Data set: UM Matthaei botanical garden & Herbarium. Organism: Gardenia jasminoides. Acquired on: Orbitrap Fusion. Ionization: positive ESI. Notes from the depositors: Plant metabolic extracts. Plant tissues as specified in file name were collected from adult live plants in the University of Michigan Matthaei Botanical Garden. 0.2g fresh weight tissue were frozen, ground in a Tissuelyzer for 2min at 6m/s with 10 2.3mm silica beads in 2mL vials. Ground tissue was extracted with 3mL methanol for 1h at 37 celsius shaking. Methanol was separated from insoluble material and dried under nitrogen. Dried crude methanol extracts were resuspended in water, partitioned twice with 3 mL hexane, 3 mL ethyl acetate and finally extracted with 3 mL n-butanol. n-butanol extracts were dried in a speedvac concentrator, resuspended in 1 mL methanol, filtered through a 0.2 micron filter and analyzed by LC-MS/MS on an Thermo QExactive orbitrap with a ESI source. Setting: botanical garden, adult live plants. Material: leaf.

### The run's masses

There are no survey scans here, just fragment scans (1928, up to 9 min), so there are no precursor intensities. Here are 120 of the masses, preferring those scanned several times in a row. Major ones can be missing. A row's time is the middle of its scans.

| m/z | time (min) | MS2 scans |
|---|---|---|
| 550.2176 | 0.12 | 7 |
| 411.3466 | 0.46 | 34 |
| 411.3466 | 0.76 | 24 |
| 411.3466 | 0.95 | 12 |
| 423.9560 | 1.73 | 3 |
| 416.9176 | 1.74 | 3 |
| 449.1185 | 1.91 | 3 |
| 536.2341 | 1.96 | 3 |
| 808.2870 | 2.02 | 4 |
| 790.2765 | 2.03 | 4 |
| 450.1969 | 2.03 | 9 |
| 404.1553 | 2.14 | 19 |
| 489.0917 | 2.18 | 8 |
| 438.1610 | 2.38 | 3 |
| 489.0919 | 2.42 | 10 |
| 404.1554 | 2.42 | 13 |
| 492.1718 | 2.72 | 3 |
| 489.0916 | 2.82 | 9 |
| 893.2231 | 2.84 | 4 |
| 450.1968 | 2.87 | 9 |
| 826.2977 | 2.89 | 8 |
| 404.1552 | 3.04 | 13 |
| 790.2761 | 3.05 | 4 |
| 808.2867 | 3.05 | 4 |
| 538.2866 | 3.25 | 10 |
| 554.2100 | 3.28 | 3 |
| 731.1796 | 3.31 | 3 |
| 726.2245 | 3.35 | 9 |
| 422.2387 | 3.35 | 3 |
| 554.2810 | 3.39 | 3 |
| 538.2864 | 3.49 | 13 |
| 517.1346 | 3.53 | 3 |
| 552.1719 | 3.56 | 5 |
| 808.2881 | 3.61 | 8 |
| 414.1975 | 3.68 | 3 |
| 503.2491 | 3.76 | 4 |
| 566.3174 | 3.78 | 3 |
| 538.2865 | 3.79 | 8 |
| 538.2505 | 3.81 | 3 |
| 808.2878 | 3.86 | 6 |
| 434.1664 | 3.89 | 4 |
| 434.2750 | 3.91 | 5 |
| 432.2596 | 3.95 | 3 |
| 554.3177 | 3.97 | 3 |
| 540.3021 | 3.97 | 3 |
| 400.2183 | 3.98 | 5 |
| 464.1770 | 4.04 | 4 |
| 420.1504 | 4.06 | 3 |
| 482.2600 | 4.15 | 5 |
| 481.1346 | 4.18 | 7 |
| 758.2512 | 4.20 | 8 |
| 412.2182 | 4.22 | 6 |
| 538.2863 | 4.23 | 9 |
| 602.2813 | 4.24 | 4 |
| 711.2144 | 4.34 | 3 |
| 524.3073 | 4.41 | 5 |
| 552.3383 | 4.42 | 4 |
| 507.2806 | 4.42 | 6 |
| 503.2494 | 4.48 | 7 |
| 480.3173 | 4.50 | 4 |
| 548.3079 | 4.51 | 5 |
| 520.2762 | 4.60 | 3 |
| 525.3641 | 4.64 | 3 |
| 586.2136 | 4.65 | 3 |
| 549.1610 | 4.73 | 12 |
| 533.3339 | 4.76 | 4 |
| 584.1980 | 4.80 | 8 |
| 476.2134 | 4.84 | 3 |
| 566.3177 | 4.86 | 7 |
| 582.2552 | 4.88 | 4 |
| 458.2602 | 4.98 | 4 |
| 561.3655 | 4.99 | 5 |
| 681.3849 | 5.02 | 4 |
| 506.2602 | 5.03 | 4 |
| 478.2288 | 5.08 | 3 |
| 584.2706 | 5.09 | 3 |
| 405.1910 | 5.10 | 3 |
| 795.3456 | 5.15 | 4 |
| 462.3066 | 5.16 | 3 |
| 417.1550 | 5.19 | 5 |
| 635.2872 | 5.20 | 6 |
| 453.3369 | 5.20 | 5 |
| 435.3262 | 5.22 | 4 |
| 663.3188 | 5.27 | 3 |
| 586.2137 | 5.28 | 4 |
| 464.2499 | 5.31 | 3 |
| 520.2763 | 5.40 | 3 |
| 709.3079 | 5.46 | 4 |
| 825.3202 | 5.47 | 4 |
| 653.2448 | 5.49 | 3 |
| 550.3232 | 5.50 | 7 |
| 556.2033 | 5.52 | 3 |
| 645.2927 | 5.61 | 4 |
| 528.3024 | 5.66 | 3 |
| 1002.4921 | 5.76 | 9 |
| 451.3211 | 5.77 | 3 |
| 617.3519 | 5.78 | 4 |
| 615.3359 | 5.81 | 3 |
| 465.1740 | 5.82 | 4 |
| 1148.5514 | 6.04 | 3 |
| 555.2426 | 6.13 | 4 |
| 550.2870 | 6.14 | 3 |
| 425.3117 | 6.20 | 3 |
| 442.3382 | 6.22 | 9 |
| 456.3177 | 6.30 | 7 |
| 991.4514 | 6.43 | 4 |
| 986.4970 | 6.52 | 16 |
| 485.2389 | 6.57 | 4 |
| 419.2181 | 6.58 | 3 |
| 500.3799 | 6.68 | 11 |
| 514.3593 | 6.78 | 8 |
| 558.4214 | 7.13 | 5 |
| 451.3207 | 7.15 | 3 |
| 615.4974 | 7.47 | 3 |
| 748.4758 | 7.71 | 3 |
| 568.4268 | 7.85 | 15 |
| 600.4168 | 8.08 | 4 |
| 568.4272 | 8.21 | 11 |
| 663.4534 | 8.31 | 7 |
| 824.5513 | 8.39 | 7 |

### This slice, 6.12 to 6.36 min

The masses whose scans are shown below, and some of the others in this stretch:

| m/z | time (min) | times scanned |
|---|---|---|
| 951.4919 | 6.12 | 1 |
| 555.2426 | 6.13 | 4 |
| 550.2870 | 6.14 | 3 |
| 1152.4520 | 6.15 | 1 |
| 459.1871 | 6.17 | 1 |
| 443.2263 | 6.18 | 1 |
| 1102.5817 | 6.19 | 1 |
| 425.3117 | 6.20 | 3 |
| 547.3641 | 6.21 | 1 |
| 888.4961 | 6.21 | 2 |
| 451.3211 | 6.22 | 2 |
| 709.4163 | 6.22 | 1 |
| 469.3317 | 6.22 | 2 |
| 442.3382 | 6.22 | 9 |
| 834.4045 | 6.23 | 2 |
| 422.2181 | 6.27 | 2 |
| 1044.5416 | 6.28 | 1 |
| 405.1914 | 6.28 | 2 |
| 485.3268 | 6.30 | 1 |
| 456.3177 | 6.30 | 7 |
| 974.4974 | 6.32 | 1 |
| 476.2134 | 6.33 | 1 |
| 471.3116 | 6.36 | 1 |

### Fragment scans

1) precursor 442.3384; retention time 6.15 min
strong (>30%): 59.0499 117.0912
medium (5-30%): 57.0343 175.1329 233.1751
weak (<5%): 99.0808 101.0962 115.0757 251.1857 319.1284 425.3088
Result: [M+NH4]+ of C21H44O8, probably PPG (7), CC(O)COC(C)COC(C)COC(C)COC(C)COC(C)COC(C)CO. (p = 0.86).
Candidates for C21H44O8 [M+NH4]+, with the chance of each: PPG (7), CC(O)COC(C)COC(C)COC(C)COC(C)COC(C)COC(C)CO: 0.86; CC(O)COCC(C)OCC(C)OCC(C)OCC(C)OCC(C)OCC(C)O: 0.03; something else: 0.11
Assigned peaks: 57.0343 C3H5O+; 59.0499 C3H7O+; 117.0912 C6H13O2+; 175.1329 C9H19O3+; 233.1751 C12H25O4+

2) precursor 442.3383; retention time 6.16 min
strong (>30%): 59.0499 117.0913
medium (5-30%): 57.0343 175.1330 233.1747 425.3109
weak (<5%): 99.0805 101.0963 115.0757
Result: [M+NH4]+ of C21H44O8, probably PPG (7), CC(O)COC(C)COC(C)COC(C)COC(C)COC(C)COC(C)CO. (p = 0.86).
Candidates for C21H44O8 [M+NH4]+, with the chance of each: PPG (7), CC(O)COC(C)COC(C)COC(C)COC(C)COC(C)COC(C)CO: 0.86; CC(O)COCC(C)OCC(C)OCC(C)OCC(C)OCC(C)OCC(C)O: 0.03; something else: 0.11
Assigned peaks: 57.0343 C3H5O+; 59.0499 C3H7O+; 115.0757 C6H11O2+; 117.0913 C6H13O2+; 175.1330 C9H19O3+; 233.1747 C12H25O4+; 425.3109 C21H45O8+ (loss of NH3)

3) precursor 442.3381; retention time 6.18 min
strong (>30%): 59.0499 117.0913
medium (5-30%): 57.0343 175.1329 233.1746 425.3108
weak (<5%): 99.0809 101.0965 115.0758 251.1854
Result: [M+NH4]+ of C21H44O8, probably PPG (7), CC(O)COC(C)COC(C)COC(C)COC(C)COC(C)COC(C)CO. (p = 0.86). Class: Organooxygen compounds.
Candidates for C21H44O8 [M+NH4]+, with the chance of each: PPG (7), CC(O)COC(C)COC(C)COC(C)COC(C)COC(C)COC(C)CO: 0.86; CC(O)COCC(C)OCC(C)OCC(C)OCC(C)OCC(C)OCC(C)O: 0.03; something else: 0.11
Assigned peaks: 57.0343 C3H5O+; 59.0499 C3H7O+; 117.0913 C6H13O2+; 175.1329 C9H19O3+; 233.1746 C12H25O4+; 425.3108 C21H45O8+ (loss of NH3)

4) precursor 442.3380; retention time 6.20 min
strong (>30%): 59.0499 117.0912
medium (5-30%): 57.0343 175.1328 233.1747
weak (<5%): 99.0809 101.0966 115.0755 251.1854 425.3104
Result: [M+NH4]+ of C21H44O8, probably PPG (7), CC(O)COC(C)COC(C)COC(C)COC(C)COC(C)COC(C)CO. (p = 0.86).
Candidates for C21H44O8 [M+NH4]+, with the chance of each: PPG (7), CC(O)COC(C)COC(C)COC(C)COC(C)COC(C)COC(C)CO: 0.86; CC(O)COCC(C)OCC(C)OCC(C)OCC(C)OCC(C)OCC(C)O: 0.03; something else: 0.11
Assigned peaks: 57.0343 C3H5O+; 59.0499 C3H7O+; 115.0755 C6H11O2+; 117.0912 C6H13O2+; 175.1328 C9H19O3+; 233.1747 C12H25O4+; 425.3104 C21H45O8+ (loss of NH3)

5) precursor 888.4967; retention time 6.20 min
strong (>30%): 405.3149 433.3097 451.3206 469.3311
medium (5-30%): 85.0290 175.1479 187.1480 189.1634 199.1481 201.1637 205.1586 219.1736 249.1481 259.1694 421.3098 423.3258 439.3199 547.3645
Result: Ion C44H74NO17+, likely [M+NH4]+ of C44H70O17; structure open. (p = 0.99).
Assigned peaks: 85.0290 C4H5O2+; 175.1479 C13H19+; 187.1480 C14H19+; 189.1634 C14H21+; 199.1481 C15H19+; 201.1637 C15H21+; 205.1586 C14H21O+; 219.1736 C15H23O+; 249.1481 C15H21O3+; 259.1694 C17H23O2+; 405.3149 C29H41O+; 421.3098 C29H41O2+; 423.3258 C29H43O2+; 433.3097 C30H41O2+; 439.3199 C29H43O3+; 451.3206 C30H43O3+; 469.3311 C30H45O4+; 547.3645 C32H51O7+

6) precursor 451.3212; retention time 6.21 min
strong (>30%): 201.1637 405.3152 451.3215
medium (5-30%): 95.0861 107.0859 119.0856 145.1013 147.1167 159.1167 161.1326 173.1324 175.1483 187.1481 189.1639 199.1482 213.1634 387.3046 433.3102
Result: Ion formula C30H43O3+; adduct and structure open. (p = 1.00).
Assigned peaks: 95.0861 C7H11+; 107.0859 C8H11+; 119.0856 C9H11+; 145.1013 C11H13+; 147.1167 C11H15+; 159.1167 C12H15+; 161.1326 C12H17+; 173.1324 C13H17+; 175.1483 C13H19+; 187.1481 C14H19+; 189.1639 C14H21+; 199.1482 C15H19+; 201.1637 C15H21+; 213.1634 C16H21+; 387.3046 C29H39+ (loss of CH2O2 + H2O); 405.3152 C29H41O+ (loss of CH2O2); 433.3102 C30H41O2+ (loss of H2O); 451.3215 C30H43O3+ (precursor)

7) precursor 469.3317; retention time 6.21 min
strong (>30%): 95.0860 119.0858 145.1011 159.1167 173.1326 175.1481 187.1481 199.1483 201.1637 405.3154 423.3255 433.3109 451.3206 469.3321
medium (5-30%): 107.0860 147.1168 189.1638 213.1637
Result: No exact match. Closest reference: Asiatic Acid, CC1CCC2(C(=O)O)CCC3(C)C(=CCC4C5(C)CC(O)C(O)C(C)(CO)C5CCC43C)C2C1C ([M+H-H2O]+ 471.3469), shifted by -2.0157 (-H2). That gives C30H45O4+. Treat the relationship as a lead only.
Assigned peaks: 95.0860 C7H11+; 107.0860 C8H11+; 119.0858 C9H11+; 145.1011 C11H13+; 147.1168 C11H15+; 159.1167 C12H15+; 173.1326 C13H17+; 175.1481 C13H19+; 187.1481 C14H19+; 189.1638 C14H21+; 199.1483 C15H19+; 201.1637 C15H21+; 213.1637 C16H21+; 405.3154 C29H41O+ (loss of CH2O2 + H2O); 423.3255 C29H43O2+ (loss of CH2O2); 433.3109 C30H41O2+ (loss of 2 H2O); 451.3206 C30H43O3+ (loss of H2O); 469.3321 C30H45O4+ (precursor)

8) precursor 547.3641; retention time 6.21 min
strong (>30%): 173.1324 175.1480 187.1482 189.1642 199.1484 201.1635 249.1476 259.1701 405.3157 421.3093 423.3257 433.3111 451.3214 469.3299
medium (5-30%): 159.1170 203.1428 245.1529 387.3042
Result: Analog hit: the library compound | CC1CCC2(C(=O)O)CCC3(C)C(=CCC4C5(C)C(O)C(O)C(O)C(C)(C)C5CCC43C)C2C1(C)O | [M+H]+ | delta +42.0106 | +C2H2O. So [M+H]+ of C32H50O7. The scaffold is a hypothesis.
Assigned peaks: 159.1170 C12H15+; 173.1324 C13H17+; 175.1480 C13H19+; 187.1482 C14H19+; 189.1642 C14H21+; 199.1484 C15H19+; 201.1635 C15H21+; 203.1428 C14H19O+; 245.1529 C16H21O2+; 259.1701 C17H23O2+; 405.3157 C29H41O+; 423.3257 C29H43O2+ (loss of C3H8O5); 451.3214 C30H43O3+; 469.3299 C30H45O4+ (loss of C2H6O3)

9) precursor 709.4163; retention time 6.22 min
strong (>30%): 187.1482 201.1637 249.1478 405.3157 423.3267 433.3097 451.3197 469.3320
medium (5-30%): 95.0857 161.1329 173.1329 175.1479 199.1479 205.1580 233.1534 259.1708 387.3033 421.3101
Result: Ion C38H61O12+, likely [M+H]+ of C38H60O12; structure open. (p = 0.92).
Candidates for C38H60O12 [M+H]+, with the chance of each: CC(=O)OC1CC2(C)C(CCC3(C)C2CC=C2C4C(C(=O)OC5OC(CO)C(O)C(O)C5O)(CCC(C)C4(C)O)CCC23C)C(C)(CO)C1O: 0.08; CC(=O)OC1CC2(C)C(CCC3(C)C2CC=C2C4C(O)C(C)(C)CCC4(C(=O)OC4OC(CO)C(O)C(O)C4O)CCC23C)C(C)(CO)C1O (in silico): 0.05; CC(=O)OC1C(O)CC2(C)C(CCC3(C)C2CC=C2C4C(O)C(C)(C)CCC4(C(=O)OC4OC(CO)C(O)C(O)C4O)CCC23C)C1(C)CO (in silico): 0.04; something else: 0.83
Assigned peaks: 95.0857 C7H11+; 161.1329 C12H17+; 173.1329 C13H17+; 175.1479 C13H19+; 187.1482 C14H19+; 199.1479 C15H19+; 201.1637 C15H21+; 205.1580 C14H21O+; 233.1534 C15H21O2+; 249.1478 C15H21O3+; 405.3157 C29H41O+; 421.3101 C29H41O2+; 423.3267 C29H43O2+; 451.3197 C30H43O3+; 469.3320 C30H45O4+

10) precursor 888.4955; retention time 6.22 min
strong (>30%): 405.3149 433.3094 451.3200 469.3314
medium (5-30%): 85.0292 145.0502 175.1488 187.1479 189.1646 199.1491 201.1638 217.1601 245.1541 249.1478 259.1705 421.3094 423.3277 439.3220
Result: Ion C44H74NO17+, likely [M+NH4]+ of C44H70O17; structure open. (p = 0.99). Class: Prenol lipids.
Assigned peaks: 85.0292 C4H5O2+; 145.0502 C6H9O4+; 175.1488 C13H19+; 187.1479 C14H19+; 189.1646 C14H21+; 199.1491 C15H19+; 201.1638 C15H21+; 245.1541 C16H21O2+; 249.1478 C15H21O3+; 405.3149 C29H41O+; 421.3094 C29H41O2+; 433.3094 C30H41O2+; 439.3220 C29H43O3+; 451.3200 C30H43O3+; 469.3314 C30H45O4+

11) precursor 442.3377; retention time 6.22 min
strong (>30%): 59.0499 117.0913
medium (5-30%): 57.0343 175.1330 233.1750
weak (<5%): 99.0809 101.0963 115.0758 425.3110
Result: [M+NH4]+ of C21H44O8, probably PPG (7), CC(O)COC(C)COC(C)COC(C)COC(C)COC(C)COC(C)CO. (p = 0.86).
Candidates for C21H44O8 [M+NH4]+, with the chance of each: PPG (7), CC(O)COC(C)COC(C)COC(C)COC(C)COC(C)COC(C)CO: 0.86; CC(O)COCC(C)OCC(C)OCC(C)OCC(C)OCC(C)OCC(C)O: 0.03; something else: 0.11
Assigned peaks: 57.0343 C3H5O+; 59.0499 C3H7O+; 115.0758 C6H11O2+; 117.0913 C6H13O2+; 175.1330 C9H19O3+; 233.1750 C12H25O4+; 425.3110 C21H45O8+ (loss of NH3)

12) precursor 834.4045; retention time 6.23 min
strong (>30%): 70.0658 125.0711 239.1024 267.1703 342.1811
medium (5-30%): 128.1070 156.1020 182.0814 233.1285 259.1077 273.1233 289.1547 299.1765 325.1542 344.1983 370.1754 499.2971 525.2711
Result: By mass alone: 156.1020 C8H14NO2+, 128.1070 C7H14NO+, 125.0711 C6H9N2O+.

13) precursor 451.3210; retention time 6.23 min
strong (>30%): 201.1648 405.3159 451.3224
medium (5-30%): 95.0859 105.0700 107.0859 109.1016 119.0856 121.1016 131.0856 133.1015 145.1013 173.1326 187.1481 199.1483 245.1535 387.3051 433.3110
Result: Ion formula C30H43O3+; adduct and structure open. (p = 1.00).
Assigned peaks: 95.0859 C7H11+; 105.0700 C8H9+; 107.0859 C8H11+; 109.1016 C8H13+; 119.0856 C9H11+; 121.1016 C9H13+; 131.0856 C10H11+; 133.1015 C10H13+; 145.1013 C11H13+; 173.1326 C13H17+; 187.1481 C14H19+; 199.1483 C15H19+; 201.1648 C15H21+; 245.1535 C16H21O2+; 387.3051 C29H39+ (loss of CH2O2 + H2O); 405.3159 C29H41O+ (loss of CH2O2); 433.3110 C30H41O2+ (loss of H2O); 451.3224 C30H43O3+ (precursor)

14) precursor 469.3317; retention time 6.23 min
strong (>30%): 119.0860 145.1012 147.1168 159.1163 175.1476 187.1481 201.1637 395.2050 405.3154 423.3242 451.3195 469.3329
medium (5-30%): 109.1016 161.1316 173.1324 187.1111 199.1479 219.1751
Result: Ion formula C30H45O4+; adduct and structure open. (p = 1.00).
Candidates for C30H44O4 [M+H]+, with the chance of each: Liquidambaric lactone, CC1(C)CCC23CCC4(C)C5(C)CCC6C(C)(C)C(=O)CCC6(C)C5C5OC5C4(OC2=O)C3C1: 0.21; CC1(C)CCC23CCC4(C)C5(C)CCC6C(C)(C)C(=O)CCC6(C)C5CC(=O)C4(OC2=O)C3C1: 0.06; diketo leucolactone, CC1(C)CC(=O)C23CCC4(C)C5(C)CCC6C(C)(C)C(=O)CCC6(C)C5CCC4(OC2=O)C3C1: 0.04; something else: 0.69
Assigned peaks: 109.1016 C8H13+; 119.0860 C9H11+; 145.1012 C11H13+; 147.1168 C11H15+; 159.1163 C12H15+; 161.1316 C12H17+; 173.1324 C13H17+; 175.1476 C13H19+; 187.1111 C13H15O+; 187.1481 C14H19+; 199.1479 C15H19+; 201.1637 C15H21+; 219.1751 C15H23O+; 405.3154 C29H41O+ (loss of CH2O2 + H2O); 451.3195 C30H43O3+ (loss of H2O); 469.3329 C30H45O4+ (precursor)

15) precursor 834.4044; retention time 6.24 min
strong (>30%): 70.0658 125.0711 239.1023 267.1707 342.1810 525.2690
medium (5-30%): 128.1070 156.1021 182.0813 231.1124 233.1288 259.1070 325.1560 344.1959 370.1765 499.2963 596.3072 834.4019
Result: By mass alone: 156.1021 C8H14NO2+, 128.1070 C7H14NO+, 125.0711 C6H9N2O+.

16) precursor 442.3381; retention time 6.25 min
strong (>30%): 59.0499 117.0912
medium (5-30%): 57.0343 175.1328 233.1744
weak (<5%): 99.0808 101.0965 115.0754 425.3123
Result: [M+NH4]+ of C21H44O8, probably PPG (7), CC(O)COC(C)COC(C)COC(C)COC(C)COC(C)COC(C)CO. (p = 0.86). Class: Organooxygen compounds.
Candidates for C21H44O8 [M+NH4]+, with the chance of each: PPG (7), CC(O)COC(C)COC(C)COC(C)COC(C)COC(C)COC(C)CO: 0.86; CC(O)COCC(C)OCC(C)OCC(C)OCC(C)OCC(C)OCC(C)O: 0.03; something else: 0.11
Assigned peaks: 57.0343 C3H5O+; 59.0499 C3H7O+; 115.0754 C6H11O2+; 117.0912 C6H13O2+; 175.1328 C9H19O3+; 233.1744 C12H25O4+; 425.3123 C21H45O8+ (loss of NH3)

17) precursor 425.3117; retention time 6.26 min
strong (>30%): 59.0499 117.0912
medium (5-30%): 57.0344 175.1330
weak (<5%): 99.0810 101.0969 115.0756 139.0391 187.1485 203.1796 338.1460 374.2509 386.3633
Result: Comes out with scan 1, and together they fit one molecule, C21H44O8, as [M+NH4]+ there and [M+H]+ here. C21H44O8, seen as [M+H]+. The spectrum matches PPG (7), CC(O)COC(C)COC(C)COC(C)COC(C)COC(C)COC(C)CO (MSI level 2). Stereochemistry is not determined.
Assigned peaks: 57.0344 C3H5O+; 59.0499 C3H7O+; 99.0810 C6H11O+; 115.0756 C6H11O2+; 117.0912 C6H13O2+; 175.1330 C9H19O3+

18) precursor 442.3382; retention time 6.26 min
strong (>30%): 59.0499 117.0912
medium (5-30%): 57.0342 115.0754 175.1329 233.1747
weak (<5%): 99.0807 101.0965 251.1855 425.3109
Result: [M+NH4]+ of C21H44O8, probably PPG (7), CC(O)COC(C)COC(C)COC(C)COC(C)COC(C)COC(C)CO. (p = 0.86). Class: Organooxygen compounds.
Candidates for C21H44O8 [M+NH4]+, with the chance of each: PPG (7), CC(O)COC(C)COC(C)COC(C)COC(C)COC(C)COC(C)CO: 0.86; CC(O)COCC(C)OCC(C)OCC(C)OCC(C)OCC(C)OCC(C)O: 0.03; something else: 0.11
Assigned peaks: 57.0342 C3H5O+; 59.0499 C3H7O+; 99.0807 C6H11O+; 115.0754 C6H11O2+; 117.0912 C6H13O2+; 175.1329 C9H19O3+; 233.1747 C12H25O4+; 425.3109 C21H45O8+ (loss of NH3)

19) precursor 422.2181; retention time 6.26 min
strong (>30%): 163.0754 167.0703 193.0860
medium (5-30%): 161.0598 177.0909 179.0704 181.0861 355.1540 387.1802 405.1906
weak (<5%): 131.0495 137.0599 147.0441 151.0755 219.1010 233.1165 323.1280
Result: Ion C22H32NO7+, likely [M+NH4]+ of C22H28O7; structure open. (p = 0.95).
Candidates for C22H28O7 [M+NH4]+, with the chance of each: COCC=Cc1ccc(OC(CO)Cc2cc(OC)c(O)c(OC)c2)c(OC)c1 (in silico): 0.13; COCC=Cc1ccc(OC(CO)C(OC)c2ccc(O)c(OC)c2)c(OC)c1: 0.06; COCC=Cc1ccc(OC(COC)C(O)c2ccc(O)c(OC)c2)c(OC)c1: 0.05; something else: 0.76
Assigned peaks: 151.0755 C9H11O2+; 161.0598 C10H9O2+; 163.0754 C10H11O2+; 167.0703 C9H11O3+; 177.0909 C11H13O2+; 179.0704 C10H11O3+; 181.0861 C10H13O3+; 193.0860 C11H13O3+; 323.1280 C20H19O4+; 355.1540 C21H23O5+; 387.1802 C22H27O6+ (loss of H2O + NH3); 405.1906 C22H29O7+ (loss of NH3)

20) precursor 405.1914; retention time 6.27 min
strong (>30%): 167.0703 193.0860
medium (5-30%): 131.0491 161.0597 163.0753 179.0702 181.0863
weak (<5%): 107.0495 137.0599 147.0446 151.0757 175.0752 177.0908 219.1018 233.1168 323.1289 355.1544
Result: Appears at about the same time as scan 19, and the two masses fit one molecule, C22H28O7, as [M+NH4]+ there and [M+H]+ here. So this ion is probably C22H29O7+.
Assigned peaks: 131.0491 C9H7O+; 161.0597 C10H9O2+; 163.0753 C10H11O2+; 167.0703 C9H11O3+; 179.0702 C10H11O3+; 181.0863 C10H13O3+; 193.0860 C11H13O3+

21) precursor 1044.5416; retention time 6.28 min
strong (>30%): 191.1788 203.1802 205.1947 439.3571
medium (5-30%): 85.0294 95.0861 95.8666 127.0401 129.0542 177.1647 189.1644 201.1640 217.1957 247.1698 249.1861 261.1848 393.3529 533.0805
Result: Ion C51H82NO21+, likely [M+NH4]+ of C51H78O21; structure open. (p = 0.76).
Assigned peaks: 85.0294 C4H5O2+; 95.0861 C7H11+; 129.0542 C6H9O3+; 177.1647 C13H21+; 189.1644 C14H21+; 191.1788 C14H23+; 201.1640 C15H21+; 203.1802 C15H23+; 205.1947 C15H25+; 217.1957 C16H25+; 247.1698 C16H23O2+; 261.1848 C17H25O2+; 393.3529 C29H45+; 439.3571 C30H47O2+

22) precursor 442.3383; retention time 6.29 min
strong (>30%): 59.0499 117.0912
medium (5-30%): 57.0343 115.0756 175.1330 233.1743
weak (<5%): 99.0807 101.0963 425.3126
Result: [M+NH4]+ of C21H44O8, probably PPG (7), CC(O)COC(C)COC(C)COC(C)COC(C)COC(C)COC(C)CO. (p = 0.86).
Candidates for C21H44O8 [M+NH4]+, with the chance of each: PPG (7), CC(O)COC(C)COC(C)COC(C)COC(C)COC(C)COC(C)CO: 0.86; CC(O)COCC(C)OCC(C)OCC(C)OCC(C)OCC(C)OCC(C)O: 0.03; something else: 0.11
Assigned peaks: 57.0343 C3H5O+; 59.0499 C3H7O+; 99.0807 C6H11O+; 115.0756 C6H11O2+; 117.0912 C6H13O2+; 175.1330 C9H19O3+; 233.1743 C12H25O4+

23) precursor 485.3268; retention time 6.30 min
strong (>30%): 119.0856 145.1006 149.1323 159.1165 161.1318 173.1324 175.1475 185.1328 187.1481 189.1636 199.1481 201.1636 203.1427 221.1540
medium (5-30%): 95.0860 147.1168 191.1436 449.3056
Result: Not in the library, but it fragments like Machaerogenin (CC1(CO)CC2C3=CCC4C5(C)CCC(O)C(C)(C)C5CCC4(C)C3(C)CCC23CC1OC3=O) offset by +13.9793 = +O -H2. Ion C30H45O5+, neutral C30H44O5. The formula is firmer than the structure.
Assigned peaks: 95.0860 C7H11+; 119.0856 C9H11+; 145.1006 C11H13+; 147.1168 C11H15+; 149.1323 C11H17+; 159.1165 C12H15+; 161.1318 C12H17+; 173.1324 C13H17+; 175.1475 C13H19+; 185.1328 C14H17+; 187.1481 C14H19+; 189.1636 C14H21+; 191.1436 C13H19O+; 199.1481 C15H19+; 201.1636 C15H21+; 203.1427 C14H19O+

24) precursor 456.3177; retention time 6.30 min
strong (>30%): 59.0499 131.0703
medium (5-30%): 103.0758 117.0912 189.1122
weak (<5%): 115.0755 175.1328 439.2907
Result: Ion C21H46NO9+, likely [M+NH4]+ of C21H42O9; structure open. (p = 0.99). Class: Organooxygen compounds.
Candidates for C21H42O9 [M+NH4]+, with the chance of each: CC(O)COC(C)COC(C)COC(C)COC(C)COC(C)COC(C)C(=O)O (in silico): 0.15; CC(O)COC(C)COC(C)COC(C)COC(C)COC(C)COCCC(=O)O: 0.05; something else: 0.80
Assigned peaks: 59.0499 C3H7O+; 103.0758 C5H11O2+; 117.0912 C6H13O2+; 131.0703 C6H11O3+; 189.1122 C9H17O4+

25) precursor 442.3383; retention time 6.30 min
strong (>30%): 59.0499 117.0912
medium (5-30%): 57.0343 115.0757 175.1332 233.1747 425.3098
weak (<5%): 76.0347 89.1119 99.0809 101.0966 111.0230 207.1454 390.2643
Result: [M+NH4]+ of C21H44O8, probably PPG (7), CC(O)COC(C)COC(C)COC(C)COC(C)COC(C)COC(C)CO. (p = 0.86).
Candidates for C21H44O8 [M+NH4]+, with the chance of each: PPG (7), CC(O)COC(C)COC(C)COC(C)COC(C)COC(C)COC(C)CO: 0.86; CC(O)COCC(C)OCC(C)OCC(C)OCC(C)OCC(C)OCC(C)O: 0.03; something else: 0.11
Assigned peaks: 57.0343 C3H5O+; 59.0499 C3H7O+; 101.0966 C6H13O+; 115.0757 C6H11O2+; 117.0912 C6H13O2+; 175.1332 C9H19O3+; 233.1747 C12H25O4+; 425.3098 C21H45O8+ (loss of NH3)

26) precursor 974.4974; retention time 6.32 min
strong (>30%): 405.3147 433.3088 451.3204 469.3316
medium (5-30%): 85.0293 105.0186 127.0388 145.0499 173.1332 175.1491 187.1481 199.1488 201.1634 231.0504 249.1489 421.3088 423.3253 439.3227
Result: Ion C47H76NO20+, likely [M+NH4]+ of C47H72O20; structure open. (p = 0.96).
Assigned peaks: 85.0293 C4H5O2+; 105.0186 C3H5O4+; 127.0388 C6H7O3+; 145.0499 C6H9O4+; 173.1332 C13H17+; 175.1491 C13H19+; 187.1481 C14H19+; 199.1488 C15H19+; 201.1634 C15H21+; 231.0504 C9H11O7+; 249.1489 C15H21O3+; 405.3147 C29H41O+; 421.3088 C29H41O2+; 423.3253 C29H43O2+; 433.3088 C30H41O2+; 439.3227 C32H41N+•; 451.3204 C30H43O3+; 469.3316 C30H45O4+

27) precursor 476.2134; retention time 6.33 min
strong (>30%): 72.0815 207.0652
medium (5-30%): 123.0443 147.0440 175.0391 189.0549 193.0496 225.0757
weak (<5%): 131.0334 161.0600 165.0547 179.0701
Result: Tentative composition C21H34NO11+. (p = 0.61).
Assigned peaks: 72.0815 C4H10N+; 123.0443 C7H7O2+; 147.0440 C9H7O2+; 175.0391 C10H7O3+; 179.0701 C10H11O3+; 189.0549 C11H9O3+; 193.0496 C10H9O4+; 207.0652 C11H11O4+; 225.0757 C11H13O5+

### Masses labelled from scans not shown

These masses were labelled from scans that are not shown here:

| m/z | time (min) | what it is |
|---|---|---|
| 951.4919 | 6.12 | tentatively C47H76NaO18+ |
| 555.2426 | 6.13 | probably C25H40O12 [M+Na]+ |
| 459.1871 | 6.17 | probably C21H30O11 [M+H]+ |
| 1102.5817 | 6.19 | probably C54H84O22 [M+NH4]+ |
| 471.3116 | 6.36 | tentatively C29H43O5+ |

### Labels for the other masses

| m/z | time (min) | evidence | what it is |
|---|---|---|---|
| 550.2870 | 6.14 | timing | probably [M+NH4]+ of the molecule that gives 555.2426 (C25H40O12) |
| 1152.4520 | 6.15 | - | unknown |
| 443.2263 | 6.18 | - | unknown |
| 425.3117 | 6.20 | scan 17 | putatively PPG (7), C21H44O8 [M+H]+, usually a lab contaminant |
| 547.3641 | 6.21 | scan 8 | probably C32H50O7 [M+H]+ |
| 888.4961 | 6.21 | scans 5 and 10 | probably C44H70O17 [M+NH4]+ |
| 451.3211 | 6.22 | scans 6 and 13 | C30H43O3+ |
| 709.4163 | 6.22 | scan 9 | probably C38H60O12 [M+H]+ |
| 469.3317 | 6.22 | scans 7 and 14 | C30H45O4+ |
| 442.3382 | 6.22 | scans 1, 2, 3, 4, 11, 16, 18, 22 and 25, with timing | probably [M+NH4]+ of the molecule that gives 425.3117 (putatively PPG (7)), usually a lab contaminant |
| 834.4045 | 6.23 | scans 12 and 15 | unknown |
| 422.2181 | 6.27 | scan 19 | probably C22H28O7 [M+NH4]+ |
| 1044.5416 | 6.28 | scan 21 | probably C51H78O21 [M+NH4]+ |
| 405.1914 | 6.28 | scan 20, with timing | probably [M+H]+ of the molecule that gives 422.2181 (C22H28O7) |
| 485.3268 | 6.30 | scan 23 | C30H45O5+ |
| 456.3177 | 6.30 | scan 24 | probably C21H42O9 [M+NH4]+ |
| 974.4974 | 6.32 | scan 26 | probably C47H72O20 [M+NH4]+ |
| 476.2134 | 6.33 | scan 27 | tentatively C21H34NO11+ |

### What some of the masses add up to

- At 6.13 min, 2 masses probably come from one molecule, C25H40O12: 555.2426 [M+Na]+ and 550.2870 [M+NH4]+.
- At 6.20 min, 2 masses probably come from one molecule, putatively PPG (7) (C21H44O8), usually a lab contaminant: 425.3117 [M+H]+ and 442.3382 [M+NH4]+.
- At 6.27 min, 2 masses probably come from one molecule, C22H28O7: 422.2181 [M+NH4]+ and 405.1914 [M+H]+.